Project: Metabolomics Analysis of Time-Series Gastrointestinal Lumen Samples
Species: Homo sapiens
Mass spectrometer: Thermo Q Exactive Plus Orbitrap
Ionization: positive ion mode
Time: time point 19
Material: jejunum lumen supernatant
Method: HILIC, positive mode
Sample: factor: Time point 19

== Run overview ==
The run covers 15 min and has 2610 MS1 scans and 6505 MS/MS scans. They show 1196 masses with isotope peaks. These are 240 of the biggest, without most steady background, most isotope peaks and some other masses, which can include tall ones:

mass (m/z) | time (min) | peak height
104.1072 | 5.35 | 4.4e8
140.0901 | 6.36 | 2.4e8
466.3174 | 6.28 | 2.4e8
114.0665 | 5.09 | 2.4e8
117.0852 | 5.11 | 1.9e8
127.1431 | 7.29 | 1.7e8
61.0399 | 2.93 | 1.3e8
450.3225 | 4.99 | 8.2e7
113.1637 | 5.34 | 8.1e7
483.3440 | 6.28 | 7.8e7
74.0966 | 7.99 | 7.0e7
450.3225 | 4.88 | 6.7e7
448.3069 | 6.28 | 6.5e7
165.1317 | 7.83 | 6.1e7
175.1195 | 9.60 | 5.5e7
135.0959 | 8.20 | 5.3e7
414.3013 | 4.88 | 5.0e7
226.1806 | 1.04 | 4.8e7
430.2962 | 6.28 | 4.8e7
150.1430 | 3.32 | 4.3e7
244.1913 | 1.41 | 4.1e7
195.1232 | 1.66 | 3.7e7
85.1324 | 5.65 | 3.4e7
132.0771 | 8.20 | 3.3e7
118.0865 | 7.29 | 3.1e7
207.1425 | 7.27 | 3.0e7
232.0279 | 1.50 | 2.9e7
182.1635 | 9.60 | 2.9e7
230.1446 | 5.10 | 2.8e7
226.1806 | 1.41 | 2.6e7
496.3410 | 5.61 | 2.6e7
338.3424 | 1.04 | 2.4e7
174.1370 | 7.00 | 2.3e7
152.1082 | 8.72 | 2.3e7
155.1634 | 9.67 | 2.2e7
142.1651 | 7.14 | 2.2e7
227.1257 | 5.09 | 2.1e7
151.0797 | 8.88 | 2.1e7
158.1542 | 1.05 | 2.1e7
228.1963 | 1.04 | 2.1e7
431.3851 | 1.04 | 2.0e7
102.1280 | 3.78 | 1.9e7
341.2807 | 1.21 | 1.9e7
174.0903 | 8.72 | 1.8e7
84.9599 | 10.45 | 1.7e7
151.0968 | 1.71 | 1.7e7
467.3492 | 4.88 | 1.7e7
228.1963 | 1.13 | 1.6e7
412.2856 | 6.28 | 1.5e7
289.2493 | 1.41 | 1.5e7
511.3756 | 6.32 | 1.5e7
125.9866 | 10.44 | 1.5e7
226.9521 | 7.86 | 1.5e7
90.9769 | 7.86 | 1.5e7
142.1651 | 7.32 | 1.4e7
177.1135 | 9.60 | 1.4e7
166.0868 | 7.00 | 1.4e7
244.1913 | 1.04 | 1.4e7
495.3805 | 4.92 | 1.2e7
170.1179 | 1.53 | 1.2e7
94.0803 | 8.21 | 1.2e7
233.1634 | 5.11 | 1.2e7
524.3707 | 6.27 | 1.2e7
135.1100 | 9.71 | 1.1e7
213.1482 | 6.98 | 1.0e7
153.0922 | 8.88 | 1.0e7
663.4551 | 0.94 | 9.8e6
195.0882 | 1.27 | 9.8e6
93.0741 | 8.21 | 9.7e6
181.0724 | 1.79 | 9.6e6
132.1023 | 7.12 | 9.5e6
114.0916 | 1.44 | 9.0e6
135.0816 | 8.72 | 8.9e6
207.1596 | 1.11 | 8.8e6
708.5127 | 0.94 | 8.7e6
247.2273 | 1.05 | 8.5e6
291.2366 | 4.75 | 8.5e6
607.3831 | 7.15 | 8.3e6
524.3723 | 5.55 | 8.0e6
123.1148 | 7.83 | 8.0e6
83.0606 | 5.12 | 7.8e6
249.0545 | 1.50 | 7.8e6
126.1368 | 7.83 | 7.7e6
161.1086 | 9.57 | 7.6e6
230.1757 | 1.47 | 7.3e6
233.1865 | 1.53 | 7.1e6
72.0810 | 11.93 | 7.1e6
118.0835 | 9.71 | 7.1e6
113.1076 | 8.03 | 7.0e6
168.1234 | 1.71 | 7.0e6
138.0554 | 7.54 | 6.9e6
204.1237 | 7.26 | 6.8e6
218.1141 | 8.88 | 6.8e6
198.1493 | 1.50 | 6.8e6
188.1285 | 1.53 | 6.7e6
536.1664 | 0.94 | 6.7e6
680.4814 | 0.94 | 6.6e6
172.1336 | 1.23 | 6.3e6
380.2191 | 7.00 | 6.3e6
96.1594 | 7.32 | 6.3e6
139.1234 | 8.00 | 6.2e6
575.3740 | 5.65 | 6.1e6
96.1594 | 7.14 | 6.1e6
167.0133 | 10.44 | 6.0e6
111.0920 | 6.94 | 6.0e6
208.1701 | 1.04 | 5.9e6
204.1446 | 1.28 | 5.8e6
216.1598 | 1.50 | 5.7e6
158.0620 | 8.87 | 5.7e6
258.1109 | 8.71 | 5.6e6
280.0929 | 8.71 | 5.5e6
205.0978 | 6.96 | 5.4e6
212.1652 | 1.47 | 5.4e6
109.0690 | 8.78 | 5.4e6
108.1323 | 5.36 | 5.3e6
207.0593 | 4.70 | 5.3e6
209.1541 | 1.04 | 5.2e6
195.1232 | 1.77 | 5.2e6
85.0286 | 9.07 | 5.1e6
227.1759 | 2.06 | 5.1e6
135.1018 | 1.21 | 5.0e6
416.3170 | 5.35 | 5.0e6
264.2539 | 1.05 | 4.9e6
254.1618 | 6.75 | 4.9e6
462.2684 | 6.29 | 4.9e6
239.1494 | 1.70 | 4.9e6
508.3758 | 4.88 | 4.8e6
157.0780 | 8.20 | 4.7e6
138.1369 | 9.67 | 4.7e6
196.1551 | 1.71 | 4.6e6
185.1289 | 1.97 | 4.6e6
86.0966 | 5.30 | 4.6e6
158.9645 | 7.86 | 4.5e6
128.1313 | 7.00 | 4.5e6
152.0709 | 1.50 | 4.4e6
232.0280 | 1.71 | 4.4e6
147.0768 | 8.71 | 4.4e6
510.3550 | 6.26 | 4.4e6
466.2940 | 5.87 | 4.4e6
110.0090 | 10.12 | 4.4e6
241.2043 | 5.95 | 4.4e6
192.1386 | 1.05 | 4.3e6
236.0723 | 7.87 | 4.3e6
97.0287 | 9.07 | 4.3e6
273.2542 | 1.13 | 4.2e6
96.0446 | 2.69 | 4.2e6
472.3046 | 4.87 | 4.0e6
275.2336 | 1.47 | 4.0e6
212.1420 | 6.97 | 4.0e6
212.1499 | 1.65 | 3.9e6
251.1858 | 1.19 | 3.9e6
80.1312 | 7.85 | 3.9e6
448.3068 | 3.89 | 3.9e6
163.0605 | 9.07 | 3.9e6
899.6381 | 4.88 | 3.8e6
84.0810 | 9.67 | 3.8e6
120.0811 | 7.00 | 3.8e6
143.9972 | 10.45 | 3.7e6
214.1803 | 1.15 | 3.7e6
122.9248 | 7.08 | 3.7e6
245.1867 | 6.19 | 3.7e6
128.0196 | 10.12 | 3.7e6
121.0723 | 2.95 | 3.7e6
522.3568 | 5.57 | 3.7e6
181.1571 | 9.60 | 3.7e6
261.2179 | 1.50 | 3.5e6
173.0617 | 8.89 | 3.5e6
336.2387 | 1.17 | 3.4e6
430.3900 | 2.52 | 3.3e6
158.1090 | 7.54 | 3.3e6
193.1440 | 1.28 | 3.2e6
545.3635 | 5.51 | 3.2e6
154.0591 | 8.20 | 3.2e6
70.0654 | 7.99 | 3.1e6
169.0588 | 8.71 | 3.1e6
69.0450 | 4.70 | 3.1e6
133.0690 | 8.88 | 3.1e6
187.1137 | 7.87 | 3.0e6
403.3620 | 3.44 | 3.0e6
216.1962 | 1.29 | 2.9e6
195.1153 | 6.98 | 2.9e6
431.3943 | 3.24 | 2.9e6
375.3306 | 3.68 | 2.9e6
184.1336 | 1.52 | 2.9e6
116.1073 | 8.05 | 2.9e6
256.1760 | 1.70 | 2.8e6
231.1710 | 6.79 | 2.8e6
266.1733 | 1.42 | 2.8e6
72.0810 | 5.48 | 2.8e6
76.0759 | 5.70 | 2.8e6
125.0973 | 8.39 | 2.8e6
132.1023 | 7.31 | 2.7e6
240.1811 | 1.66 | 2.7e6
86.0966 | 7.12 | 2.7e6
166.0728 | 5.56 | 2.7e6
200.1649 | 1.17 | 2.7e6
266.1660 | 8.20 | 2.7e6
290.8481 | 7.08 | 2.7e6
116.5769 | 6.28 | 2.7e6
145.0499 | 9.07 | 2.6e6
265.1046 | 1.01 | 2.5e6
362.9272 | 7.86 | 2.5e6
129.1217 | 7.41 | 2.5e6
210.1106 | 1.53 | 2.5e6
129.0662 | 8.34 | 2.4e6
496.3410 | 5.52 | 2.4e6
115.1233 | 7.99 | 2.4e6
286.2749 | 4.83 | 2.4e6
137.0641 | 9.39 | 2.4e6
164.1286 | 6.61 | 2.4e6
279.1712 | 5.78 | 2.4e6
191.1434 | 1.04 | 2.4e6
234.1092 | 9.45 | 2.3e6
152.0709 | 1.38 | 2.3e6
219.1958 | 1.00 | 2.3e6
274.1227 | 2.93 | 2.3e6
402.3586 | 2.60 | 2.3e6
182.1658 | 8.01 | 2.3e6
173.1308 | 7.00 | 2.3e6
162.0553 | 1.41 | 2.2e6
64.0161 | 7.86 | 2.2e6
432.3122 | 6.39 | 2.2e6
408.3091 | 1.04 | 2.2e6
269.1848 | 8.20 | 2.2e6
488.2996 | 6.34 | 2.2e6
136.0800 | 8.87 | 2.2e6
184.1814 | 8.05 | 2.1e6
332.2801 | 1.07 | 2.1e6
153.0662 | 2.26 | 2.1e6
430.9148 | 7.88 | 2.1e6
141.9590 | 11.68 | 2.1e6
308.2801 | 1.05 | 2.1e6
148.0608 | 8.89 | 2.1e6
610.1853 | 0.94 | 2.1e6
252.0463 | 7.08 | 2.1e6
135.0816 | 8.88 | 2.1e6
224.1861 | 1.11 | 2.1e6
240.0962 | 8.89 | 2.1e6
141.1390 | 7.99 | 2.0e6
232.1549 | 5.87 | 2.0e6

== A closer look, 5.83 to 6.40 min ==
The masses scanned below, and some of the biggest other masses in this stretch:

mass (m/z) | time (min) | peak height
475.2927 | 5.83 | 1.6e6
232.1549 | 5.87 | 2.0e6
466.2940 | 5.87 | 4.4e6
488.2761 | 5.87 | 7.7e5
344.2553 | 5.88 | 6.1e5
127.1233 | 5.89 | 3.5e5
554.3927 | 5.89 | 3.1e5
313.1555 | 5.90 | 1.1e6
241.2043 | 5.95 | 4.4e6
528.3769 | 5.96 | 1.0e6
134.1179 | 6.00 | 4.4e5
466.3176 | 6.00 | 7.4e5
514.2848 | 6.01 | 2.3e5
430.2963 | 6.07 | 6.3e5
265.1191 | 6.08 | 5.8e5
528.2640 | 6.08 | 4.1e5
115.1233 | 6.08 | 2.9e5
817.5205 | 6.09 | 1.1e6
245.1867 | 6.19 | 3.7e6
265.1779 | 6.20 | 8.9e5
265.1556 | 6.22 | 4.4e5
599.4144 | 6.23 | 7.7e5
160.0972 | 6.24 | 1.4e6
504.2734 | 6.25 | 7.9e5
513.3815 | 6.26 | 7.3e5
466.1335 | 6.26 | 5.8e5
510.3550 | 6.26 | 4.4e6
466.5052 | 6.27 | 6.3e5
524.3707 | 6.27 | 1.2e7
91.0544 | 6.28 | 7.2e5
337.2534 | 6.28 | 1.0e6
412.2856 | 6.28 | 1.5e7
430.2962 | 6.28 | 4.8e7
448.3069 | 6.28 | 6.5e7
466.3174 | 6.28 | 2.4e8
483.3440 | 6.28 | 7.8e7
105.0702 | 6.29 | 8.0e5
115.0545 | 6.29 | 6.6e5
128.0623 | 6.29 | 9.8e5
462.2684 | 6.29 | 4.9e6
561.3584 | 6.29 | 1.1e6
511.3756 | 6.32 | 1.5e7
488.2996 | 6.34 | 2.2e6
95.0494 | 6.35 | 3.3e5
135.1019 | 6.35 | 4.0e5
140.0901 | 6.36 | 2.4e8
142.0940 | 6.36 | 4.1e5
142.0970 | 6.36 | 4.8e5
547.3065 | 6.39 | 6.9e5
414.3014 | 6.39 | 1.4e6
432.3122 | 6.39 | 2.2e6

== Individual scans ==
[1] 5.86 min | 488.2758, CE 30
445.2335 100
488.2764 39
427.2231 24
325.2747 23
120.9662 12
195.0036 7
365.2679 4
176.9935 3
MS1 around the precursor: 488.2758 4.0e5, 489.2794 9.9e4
C22H44NNaO7P+; most likely C22H44NO7P as [M+Na]+. No structure assigned. Estimated probability 0.99. Class: Glycerophospholipids.
Peaks: 195.0036 C3H9NaO6P+ | 325.2747 C20H37O3+ | 427.2231 C20H37NaO6P+ loss of C2H7NO | 445.2335 C20H39NaO7P+ loss of C2H5N | 488.2764 C22H44NNaO7P+ (precursor)

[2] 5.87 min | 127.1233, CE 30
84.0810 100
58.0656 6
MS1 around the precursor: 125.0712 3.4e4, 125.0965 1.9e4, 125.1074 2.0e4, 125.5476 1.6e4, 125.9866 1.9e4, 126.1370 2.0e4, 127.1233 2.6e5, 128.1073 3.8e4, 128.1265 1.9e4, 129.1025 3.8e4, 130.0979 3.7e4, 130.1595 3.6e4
Ion formula C7H15N2+; adduct and structure open. Estimated probability 1.00.
Peaks: 58.0656 C3H8N+ loss of C4H7N | 84.0810 C5H10N+ loss of C2H5N

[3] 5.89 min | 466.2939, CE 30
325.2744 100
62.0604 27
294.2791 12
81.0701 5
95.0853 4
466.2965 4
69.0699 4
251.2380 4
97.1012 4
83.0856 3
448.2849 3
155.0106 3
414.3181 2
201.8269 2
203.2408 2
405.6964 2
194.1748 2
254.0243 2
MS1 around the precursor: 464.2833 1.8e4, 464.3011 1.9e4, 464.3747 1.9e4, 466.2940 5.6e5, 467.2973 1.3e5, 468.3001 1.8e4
Comes out with scan 1, and the two masses fit one molecule, C22H44NO7P, as [M+Na]+ there and [M+H]+ here. lysophosphatidylethanolamine; LPE 17:1; C22H44NO7P; [M+H]+.
Peaks: 62.0604 C2H8NO+ | 69.0699 C5H9+ | 81.0701 C6H9+ | 95.0853 C7H11+ | 294.2791 C19H36NO+ | 325.2744 C20H37O3+ | 466.2965 C22H45NO7P+ (precursor)

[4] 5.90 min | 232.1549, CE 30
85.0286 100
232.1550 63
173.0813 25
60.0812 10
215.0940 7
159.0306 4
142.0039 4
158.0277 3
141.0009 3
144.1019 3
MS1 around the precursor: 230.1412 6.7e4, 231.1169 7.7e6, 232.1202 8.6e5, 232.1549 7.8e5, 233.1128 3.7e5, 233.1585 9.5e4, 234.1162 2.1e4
[M]+ of CAR 4:0, C11H22NO4; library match, given at the level the spectrum supports.
Peaks: 60.0812 C3H10N+ | 85.0286 C4H5O2+ | 144.1019 C7H14NO2+ loss of C4H8O2 | 173.0813 C8H13O4+ loss of C3H9N | 232.1550 C11H22NO4+ (precursor)

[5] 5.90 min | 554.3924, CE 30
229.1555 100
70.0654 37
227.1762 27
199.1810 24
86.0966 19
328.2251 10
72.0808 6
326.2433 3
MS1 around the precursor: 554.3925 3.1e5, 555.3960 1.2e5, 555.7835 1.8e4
C28H52N5O6+; most likely C28H51N5O6 as [M+H]+. No structure assigned. Estimated probability 0.96. Class: Polypeptides.
Peaks: 70.0654 C4H8N+ | 72.0808 C4H10N+ | 86.0966 C5H12N+ | 199.1810 C11H23N2O+ | 227.1762 C12H23N2O2+ | 229.1555 C11H21N2O3+

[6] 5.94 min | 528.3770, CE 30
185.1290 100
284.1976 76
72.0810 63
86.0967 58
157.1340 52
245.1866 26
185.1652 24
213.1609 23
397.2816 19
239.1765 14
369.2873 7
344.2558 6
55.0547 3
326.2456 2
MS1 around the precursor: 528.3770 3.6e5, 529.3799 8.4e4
C26H50N5O6+; most likely C26H49N5O6 as [M+H]+. No structure assigned. Estimated probability 1.00. Class: Carboxylic acids and derivatives.
Peaks: 72.0810 C4H10N+ | 86.0967 C5H12N+ | 157.1340 C8H17N2O+ | 185.1290 C9H17N2O2+ | 185.1652 C10H21N2O+ | 213.1609 C11H21N2O2+ | 239.1765 C13H23N2O2+ | 245.1866 C12H25N2O3+ | 284.1976 C14H26N3O3+ | 344.2558 C17H34N3O4+ | 369.2873 C19H37N4O3+ | 397.2816 C20H37N4O4+

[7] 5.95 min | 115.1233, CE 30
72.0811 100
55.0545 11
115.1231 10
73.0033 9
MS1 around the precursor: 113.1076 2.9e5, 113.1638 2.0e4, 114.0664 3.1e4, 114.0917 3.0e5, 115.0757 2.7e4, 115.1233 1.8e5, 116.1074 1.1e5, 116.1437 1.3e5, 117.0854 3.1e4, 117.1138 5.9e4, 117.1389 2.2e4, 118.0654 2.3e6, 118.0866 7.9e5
Ion formula C6H15N2+; adduct and structure open. Estimated probability 1.00.
Peaks: 55.0545 C4H7+ loss of C2H8N2 | 72.0811 C4H10N+ loss of C2H5N | 115.1231 C6H15N2+ (precursor)

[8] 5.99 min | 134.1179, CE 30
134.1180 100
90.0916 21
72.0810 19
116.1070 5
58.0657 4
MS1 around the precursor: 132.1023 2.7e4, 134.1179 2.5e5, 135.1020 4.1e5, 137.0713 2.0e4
Ion formula C6H16NO2+; adduct and structure open. Estimated probability 1.00. Class: Organonitrogen compounds.
Candidates, with the chance of each: bis(2-hydroxyethyl)-dimethylazanium, C[N+](C)(CCO)CCO as [M]+ (0.46) | Ethyl diethanolamine, CCN(CCO)CCO as [M+H]+ (0.03) | something else (0.51)
Peaks: 58.0657 C3H8N+ loss of C3H8O2 | 72.0810 C4H10N+ loss of C2H6O2 | 90.0916 C4H12NO+ loss of C2H4O | 116.1070 C6H14NO+ loss of H2O | 134.1180 C6H16NO2+ (precursor)

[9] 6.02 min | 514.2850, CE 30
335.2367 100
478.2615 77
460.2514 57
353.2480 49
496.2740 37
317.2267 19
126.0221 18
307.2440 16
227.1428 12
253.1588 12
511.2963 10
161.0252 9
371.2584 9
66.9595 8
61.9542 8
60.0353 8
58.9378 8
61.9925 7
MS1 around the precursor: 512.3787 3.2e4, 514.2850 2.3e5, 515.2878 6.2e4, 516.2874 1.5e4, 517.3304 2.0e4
C26H44NO7S+; most likely C26H43NO7S as [M+H]+. No structure assigned. Estimated probability 0.73. Class: Steroids and steroid derivatives.
Candidates for C26H43NO7S [M+H]+, with the chance of each: 7-oxo-taurodeoxycholate, CC(CCC(=O)NCCS(=O)(=O)O)C1CCC2C3C(=O)CC4CC(O)CCC4(C)C3CC(O)C12C (0.38) | CC(CCC(=O)NCCS(=O)(=O)O)C1CCC23C4C(CC(O)C12C)C1(C)CCC(O)CC1CC43O (0.04) | something else (0.58)
Peaks: 126.0221 C2H8NO3S+ | 227.1428 C16H19O+ | 253.1588 C18H21O+ | 317.2267 C24H29+ | 353.2480 C24H33O2+ | 371.2584 C24H35O3+ | 460.2514 C26H38NO4S+ loss of 3 H2O | 496.2740 C26H42NO6S+ loss of H2O

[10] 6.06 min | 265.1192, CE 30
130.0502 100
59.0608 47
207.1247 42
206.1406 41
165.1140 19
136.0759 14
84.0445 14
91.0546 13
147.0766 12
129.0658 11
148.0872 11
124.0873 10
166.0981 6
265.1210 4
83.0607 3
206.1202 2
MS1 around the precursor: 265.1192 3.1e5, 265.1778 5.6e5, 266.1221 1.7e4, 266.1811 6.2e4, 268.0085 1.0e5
Likely Phenylacetylglutamine, NC(=O)CCC(NC(=O)Cc1ccccc1)C(=O)O (C13H16N2O4, [M+H]+). Estimated probability 0.82. The spectrum may be mixed.
Candidates for C13H16N2O4 [M+H]+, with the chance of each: Phenylacetylglutamine, NC(=O)CCC(NC(=O)Cc1ccccc1)C(=O)O (0.82) | something else (0.18)
Peaks: 59.0608 C2H7N2+ | 84.0445 C4H6NO+ | 91.0546 C7H7+ benzyl/tropylium | 129.0658 C5H9N2O2+ | 130.0502 C5H8NO3+ | 136.0759 C8H10NO+ | 147.0766 C5H11N2O3+ | 265.1210 C13H17N2O4+ (precursor)

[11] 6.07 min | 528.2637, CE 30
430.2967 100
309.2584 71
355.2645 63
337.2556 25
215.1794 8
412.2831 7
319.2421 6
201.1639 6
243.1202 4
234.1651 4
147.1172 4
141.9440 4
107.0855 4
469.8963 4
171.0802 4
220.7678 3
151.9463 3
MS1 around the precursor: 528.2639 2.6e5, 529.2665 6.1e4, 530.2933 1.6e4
C26H42NO8S+; most likely C26H41NO8S as [M+H]+. No structure assigned. Estimated probability 0.98. Class: Steroids and steroid derivatives.
Candidates for C26H41NO8S [M+H]+, with the chance of each: CC(CCC(=O)NCC(=O)O)C1CCC2C3CCC4CC(OS(=O)(=O)O)CCC4(C)C3CC(=O)C12C (in silico) (0.22) | something else (0.78)
Peaks: 201.1639 C15H21+ | 215.1794 C16H23+ | 243.1202 C16H19S+ | 309.2584 C23H33+ | 319.2421 C24H31+ | 355.2645 C24H35O2+ | 430.2967 C26H40NO4+ loss of H2O4S

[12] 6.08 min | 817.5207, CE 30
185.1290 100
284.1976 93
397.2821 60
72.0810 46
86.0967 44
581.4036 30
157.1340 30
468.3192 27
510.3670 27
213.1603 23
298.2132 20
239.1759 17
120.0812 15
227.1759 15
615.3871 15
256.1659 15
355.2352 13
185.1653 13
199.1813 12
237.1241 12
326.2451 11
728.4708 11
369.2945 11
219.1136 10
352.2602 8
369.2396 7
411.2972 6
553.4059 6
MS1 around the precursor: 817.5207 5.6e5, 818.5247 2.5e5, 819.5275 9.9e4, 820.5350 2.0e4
C41H69N8O9+; most likely C41H68N8O9 as [M+H]+. No structure assigned. Estimated probability 0.97. Class: Polypeptides.
Peaks: 72.0810 C4H10N+ | 86.0967 C5H12N+ | 120.0812 C8H10N+ | 157.1340 C8H17N2O+ | 185.1290 C9H17N2O2+ | 185.1653 C10H21N2O+ | 199.1813 C11H23N2O+ | 213.1603 C11H21N2O2+ | 219.1136 C12H15N2O2+ | 227.1759 C12H23N2O2+ | 237.1241 C12H17N2O3+ | 239.1759 C13H23N2O2+ | 256.1659 C12H22N3O3+ | 284.1976 C14H26N3O3+ | 298.2132 C15H28N3O3+ | 326.2451 C17H32N3O3+ | 352.2602 C19H34N3O3+ | 369.2945 C13H37N8O4+ | 510.3670 C26H48N5O5+ | 581.4036 C29H53N6O6+ | 615.3871 C32H51N6O6+ | 728.4708 C38H62N7O7+ loss of C3H7NO2

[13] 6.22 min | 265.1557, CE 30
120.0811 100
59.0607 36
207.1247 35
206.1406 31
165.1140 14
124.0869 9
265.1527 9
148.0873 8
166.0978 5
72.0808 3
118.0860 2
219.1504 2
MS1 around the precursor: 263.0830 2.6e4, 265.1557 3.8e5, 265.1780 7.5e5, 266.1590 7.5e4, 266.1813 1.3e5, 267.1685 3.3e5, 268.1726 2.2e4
C14H21N2O3+; most likely C14H20N2O3 as [M+H]+. No structure assigned. Estimated probability 0.99. Class: Carboxylic acids and derivatives.
Candidates for C14H20N2O3 [M+H]+, with the chance of each: Phenylalanylvaline, CC(C)C(NC(=O)C(N)Cc1ccccc1)C(=O)O (0.20) | CC(C)C(NC(=O)CNCc1ccccc1)C(=O)O (0.15) | something else (0.65)
Peaks: 59.0607 C2H7N2+ | 120.0811 C8H10N+ | 265.1527 C14H21N2O3+ (precursor)

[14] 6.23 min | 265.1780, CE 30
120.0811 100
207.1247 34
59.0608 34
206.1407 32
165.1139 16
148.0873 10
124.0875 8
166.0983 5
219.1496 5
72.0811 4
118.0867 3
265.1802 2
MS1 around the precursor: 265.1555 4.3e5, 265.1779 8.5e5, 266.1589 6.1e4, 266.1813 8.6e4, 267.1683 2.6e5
Ion formula C12H21N6O+; adduct and structure open. This ion alone may not settle the call. Estimated probability 0.94.
Peaks: 59.0608 C2H7N2+ | 120.0811 C8H10N+ | 124.0875 C6H10N3+ | 148.0873 C8H10N3+ | 165.1139 C8H13N4+ | 166.0983 C8H12N3O+ loss of C4H9N3 | 206.1407 C10H16N5+ loss of C2H5NO | 207.1247 C10H15N4O+ loss of C2H6N2 | 265.1802 C12H21N6O+ (precursor)

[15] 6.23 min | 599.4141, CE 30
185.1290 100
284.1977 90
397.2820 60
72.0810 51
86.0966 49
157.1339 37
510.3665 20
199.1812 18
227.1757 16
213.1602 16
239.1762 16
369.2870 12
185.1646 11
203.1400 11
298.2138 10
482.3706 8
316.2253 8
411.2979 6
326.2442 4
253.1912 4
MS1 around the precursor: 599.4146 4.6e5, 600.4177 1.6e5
C29H55N6O7+; most likely C29H54N6O7 as [M+H]+. No structure assigned. Estimated probability 0.90.
Peaks: 72.0810 C4H10N+ | 86.0966 C5H12N+ | 157.1339 C8H17N2O+ | 185.1290 C9H17N2O2+ | 185.1646 C10H21N2O+ | 199.1812 C11H23N2O+ | 203.1400 C9H19N2O3+ | 213.1602 C11H21N2O2+ | 227.1757 C12H23N2O2+ | 239.1762 C13H23N2O2+ | 284.1977 C14H26N3O3+ | 298.2138 C15H28N3O3+ | 326.2442 C17H32N3O3+ | 369.2870 C19H37N4O3+ | 397.2820 C20H37N4O4+ | 411.2979 C21H39N4O4+ | 482.3706 C25H48N5O4+ | 510.3665 C26H48N5O5+ loss of C3H7NO2

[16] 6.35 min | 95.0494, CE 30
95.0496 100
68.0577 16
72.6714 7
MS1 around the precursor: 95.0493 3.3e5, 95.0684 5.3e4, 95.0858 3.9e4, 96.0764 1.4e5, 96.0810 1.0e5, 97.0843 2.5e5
Tentative composition C6H7O+. This scan alone may not settle the call.

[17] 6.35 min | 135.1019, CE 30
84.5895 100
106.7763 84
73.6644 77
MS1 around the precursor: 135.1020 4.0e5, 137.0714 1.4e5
Ion formula C6H15O3+; adduct and structure open. This scan alone may not settle the call. Much of the strong signal is not assigned to this ion.

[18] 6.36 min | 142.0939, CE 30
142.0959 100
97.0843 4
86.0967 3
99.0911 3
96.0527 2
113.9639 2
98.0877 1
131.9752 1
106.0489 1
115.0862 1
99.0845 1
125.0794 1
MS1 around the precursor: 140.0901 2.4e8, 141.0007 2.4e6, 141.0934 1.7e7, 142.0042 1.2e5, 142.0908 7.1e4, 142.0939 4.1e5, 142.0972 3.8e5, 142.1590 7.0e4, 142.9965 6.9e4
Neutral losses: C2H6O to 96.0527. The spectrum may be mixed.

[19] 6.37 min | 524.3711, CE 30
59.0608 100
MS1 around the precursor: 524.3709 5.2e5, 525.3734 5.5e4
Ion formula C28H50N3O6+; adduct and structure open. This ion alone may not settle the call. Estimated probability 0.98.
Peaks: 59.0608 C2H7N2+

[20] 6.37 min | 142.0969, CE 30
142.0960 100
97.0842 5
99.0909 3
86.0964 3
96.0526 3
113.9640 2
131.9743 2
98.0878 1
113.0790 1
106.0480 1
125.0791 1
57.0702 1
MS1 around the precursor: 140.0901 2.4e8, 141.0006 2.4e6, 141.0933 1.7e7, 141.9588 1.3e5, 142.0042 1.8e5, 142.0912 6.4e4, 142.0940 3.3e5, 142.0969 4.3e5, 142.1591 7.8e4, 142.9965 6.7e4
Neutral losses: HNCO to 99.0909. Small ions: 86.0964 C5H12N+, 57.0702 C4H9+. Often a marker: 86.0964 (leucine or isoleucine immonium); isomers are possible. The spectrum may be mixed.

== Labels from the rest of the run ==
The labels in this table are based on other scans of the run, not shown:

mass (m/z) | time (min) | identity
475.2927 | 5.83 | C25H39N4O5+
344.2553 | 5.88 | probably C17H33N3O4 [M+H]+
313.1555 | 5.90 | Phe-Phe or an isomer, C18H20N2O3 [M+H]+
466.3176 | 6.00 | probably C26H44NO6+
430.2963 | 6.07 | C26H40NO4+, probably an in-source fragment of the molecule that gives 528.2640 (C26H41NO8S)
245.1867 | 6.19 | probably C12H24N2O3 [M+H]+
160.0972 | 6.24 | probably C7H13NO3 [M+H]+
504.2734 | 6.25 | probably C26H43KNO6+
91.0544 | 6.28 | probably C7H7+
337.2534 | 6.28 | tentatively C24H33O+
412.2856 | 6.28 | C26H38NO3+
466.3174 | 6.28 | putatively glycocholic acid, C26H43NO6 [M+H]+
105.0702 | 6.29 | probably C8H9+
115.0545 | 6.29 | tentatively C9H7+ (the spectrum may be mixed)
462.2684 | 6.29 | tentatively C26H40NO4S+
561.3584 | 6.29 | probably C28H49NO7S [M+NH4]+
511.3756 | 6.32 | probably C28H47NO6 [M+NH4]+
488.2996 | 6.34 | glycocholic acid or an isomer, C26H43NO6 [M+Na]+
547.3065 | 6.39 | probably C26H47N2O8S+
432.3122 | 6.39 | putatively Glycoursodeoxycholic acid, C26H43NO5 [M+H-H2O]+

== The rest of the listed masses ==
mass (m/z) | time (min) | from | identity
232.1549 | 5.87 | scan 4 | putatively CAR 4:0, C11H22NO4 [M]+
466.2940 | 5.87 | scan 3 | LPE 17:1, C22H44NO7P [M+H]+
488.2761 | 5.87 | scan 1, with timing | probably [M+Na]+ of the molecule that gives 466.2940 (LPE 17:1)
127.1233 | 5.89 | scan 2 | C7H15N2+
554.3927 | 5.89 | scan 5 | probably C28H51N5O6 [M+H]+
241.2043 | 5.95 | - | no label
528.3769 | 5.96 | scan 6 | probably C26H49N5O6 [M+H]+
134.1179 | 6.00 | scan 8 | C6H16NO2+
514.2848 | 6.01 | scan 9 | probably C26H43NO7S [M+H]+
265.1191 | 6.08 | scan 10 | likely Phenylacetylglutamine, C13H16N2O4 [M+H]+ (the spectrum may be mixed)
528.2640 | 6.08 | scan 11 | probably C26H41NO8S [M+H]+
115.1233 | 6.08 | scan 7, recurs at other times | C6H15N2+ (perhaps background, or a peak's tail)
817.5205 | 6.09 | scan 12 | probably C41H68N8O9 [M+H]+
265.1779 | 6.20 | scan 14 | probably C12H21N6O+
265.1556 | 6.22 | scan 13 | probably C14H20N2O3 [M+H]+
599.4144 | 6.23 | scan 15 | probably C29H54N6O7 [M+H]+
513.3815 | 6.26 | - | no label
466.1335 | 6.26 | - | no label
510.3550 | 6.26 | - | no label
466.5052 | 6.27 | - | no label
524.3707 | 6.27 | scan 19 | probably C28H50N3O6+
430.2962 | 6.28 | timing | probably [M+H-2H2O]+ of the molecule that gives 466.3174 (putatively glycocholic acid)
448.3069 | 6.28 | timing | probably [M+H-H2O]+ of the molecule that gives 466.3174 (putatively glycocholic acid)
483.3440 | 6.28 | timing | probably [M+NH4]+ of the molecule that gives 466.3174 (putatively glycocholic acid)
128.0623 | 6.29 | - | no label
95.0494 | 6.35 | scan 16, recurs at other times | tentatively C6H7O+ (perhaps background, or a peak's tail)
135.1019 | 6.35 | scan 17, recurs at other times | probably C6H15O3+ (the spectrum may be mixed) (perhaps background, or a peak's tail)
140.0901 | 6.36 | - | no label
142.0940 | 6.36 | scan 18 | no label
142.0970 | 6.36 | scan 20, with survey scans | probably an isotope peak of 140.0901
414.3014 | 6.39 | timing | probably [M+H-2H2O]+ of the molecule that gives 432.3122 (putatively Glycoursodeoxycholic acid)

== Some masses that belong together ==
- At 5.87 min, 2 masses probably come from one molecule, LPE 17:1 (C22H44NO7P): 466.2940 [M+H]+ and 488.2761 [M+Na]+.
- At 6.08 min, 2 masses probably come from one molecule, C26H41NO8S: 528.2640 [M+H]+ and 430.2963 fragment.
- At 6.28 min, 4 masses probably come from one molecule, putatively glycocholic acid (C26H43NO6): 466.3174 [M+H]+, 483.3440 [M+NH4]+, 448.3069 [M+H-H2O]+ and 430.2962 [M+H-2H2O]+.
- At 6.39 min, 2 masses probably come from one molecule, putatively Glycoursodeoxycholic acid (C26H43NO5): 432.3122 [M+H-H2O]+ and 414.3014 [M+H-2H2O]+.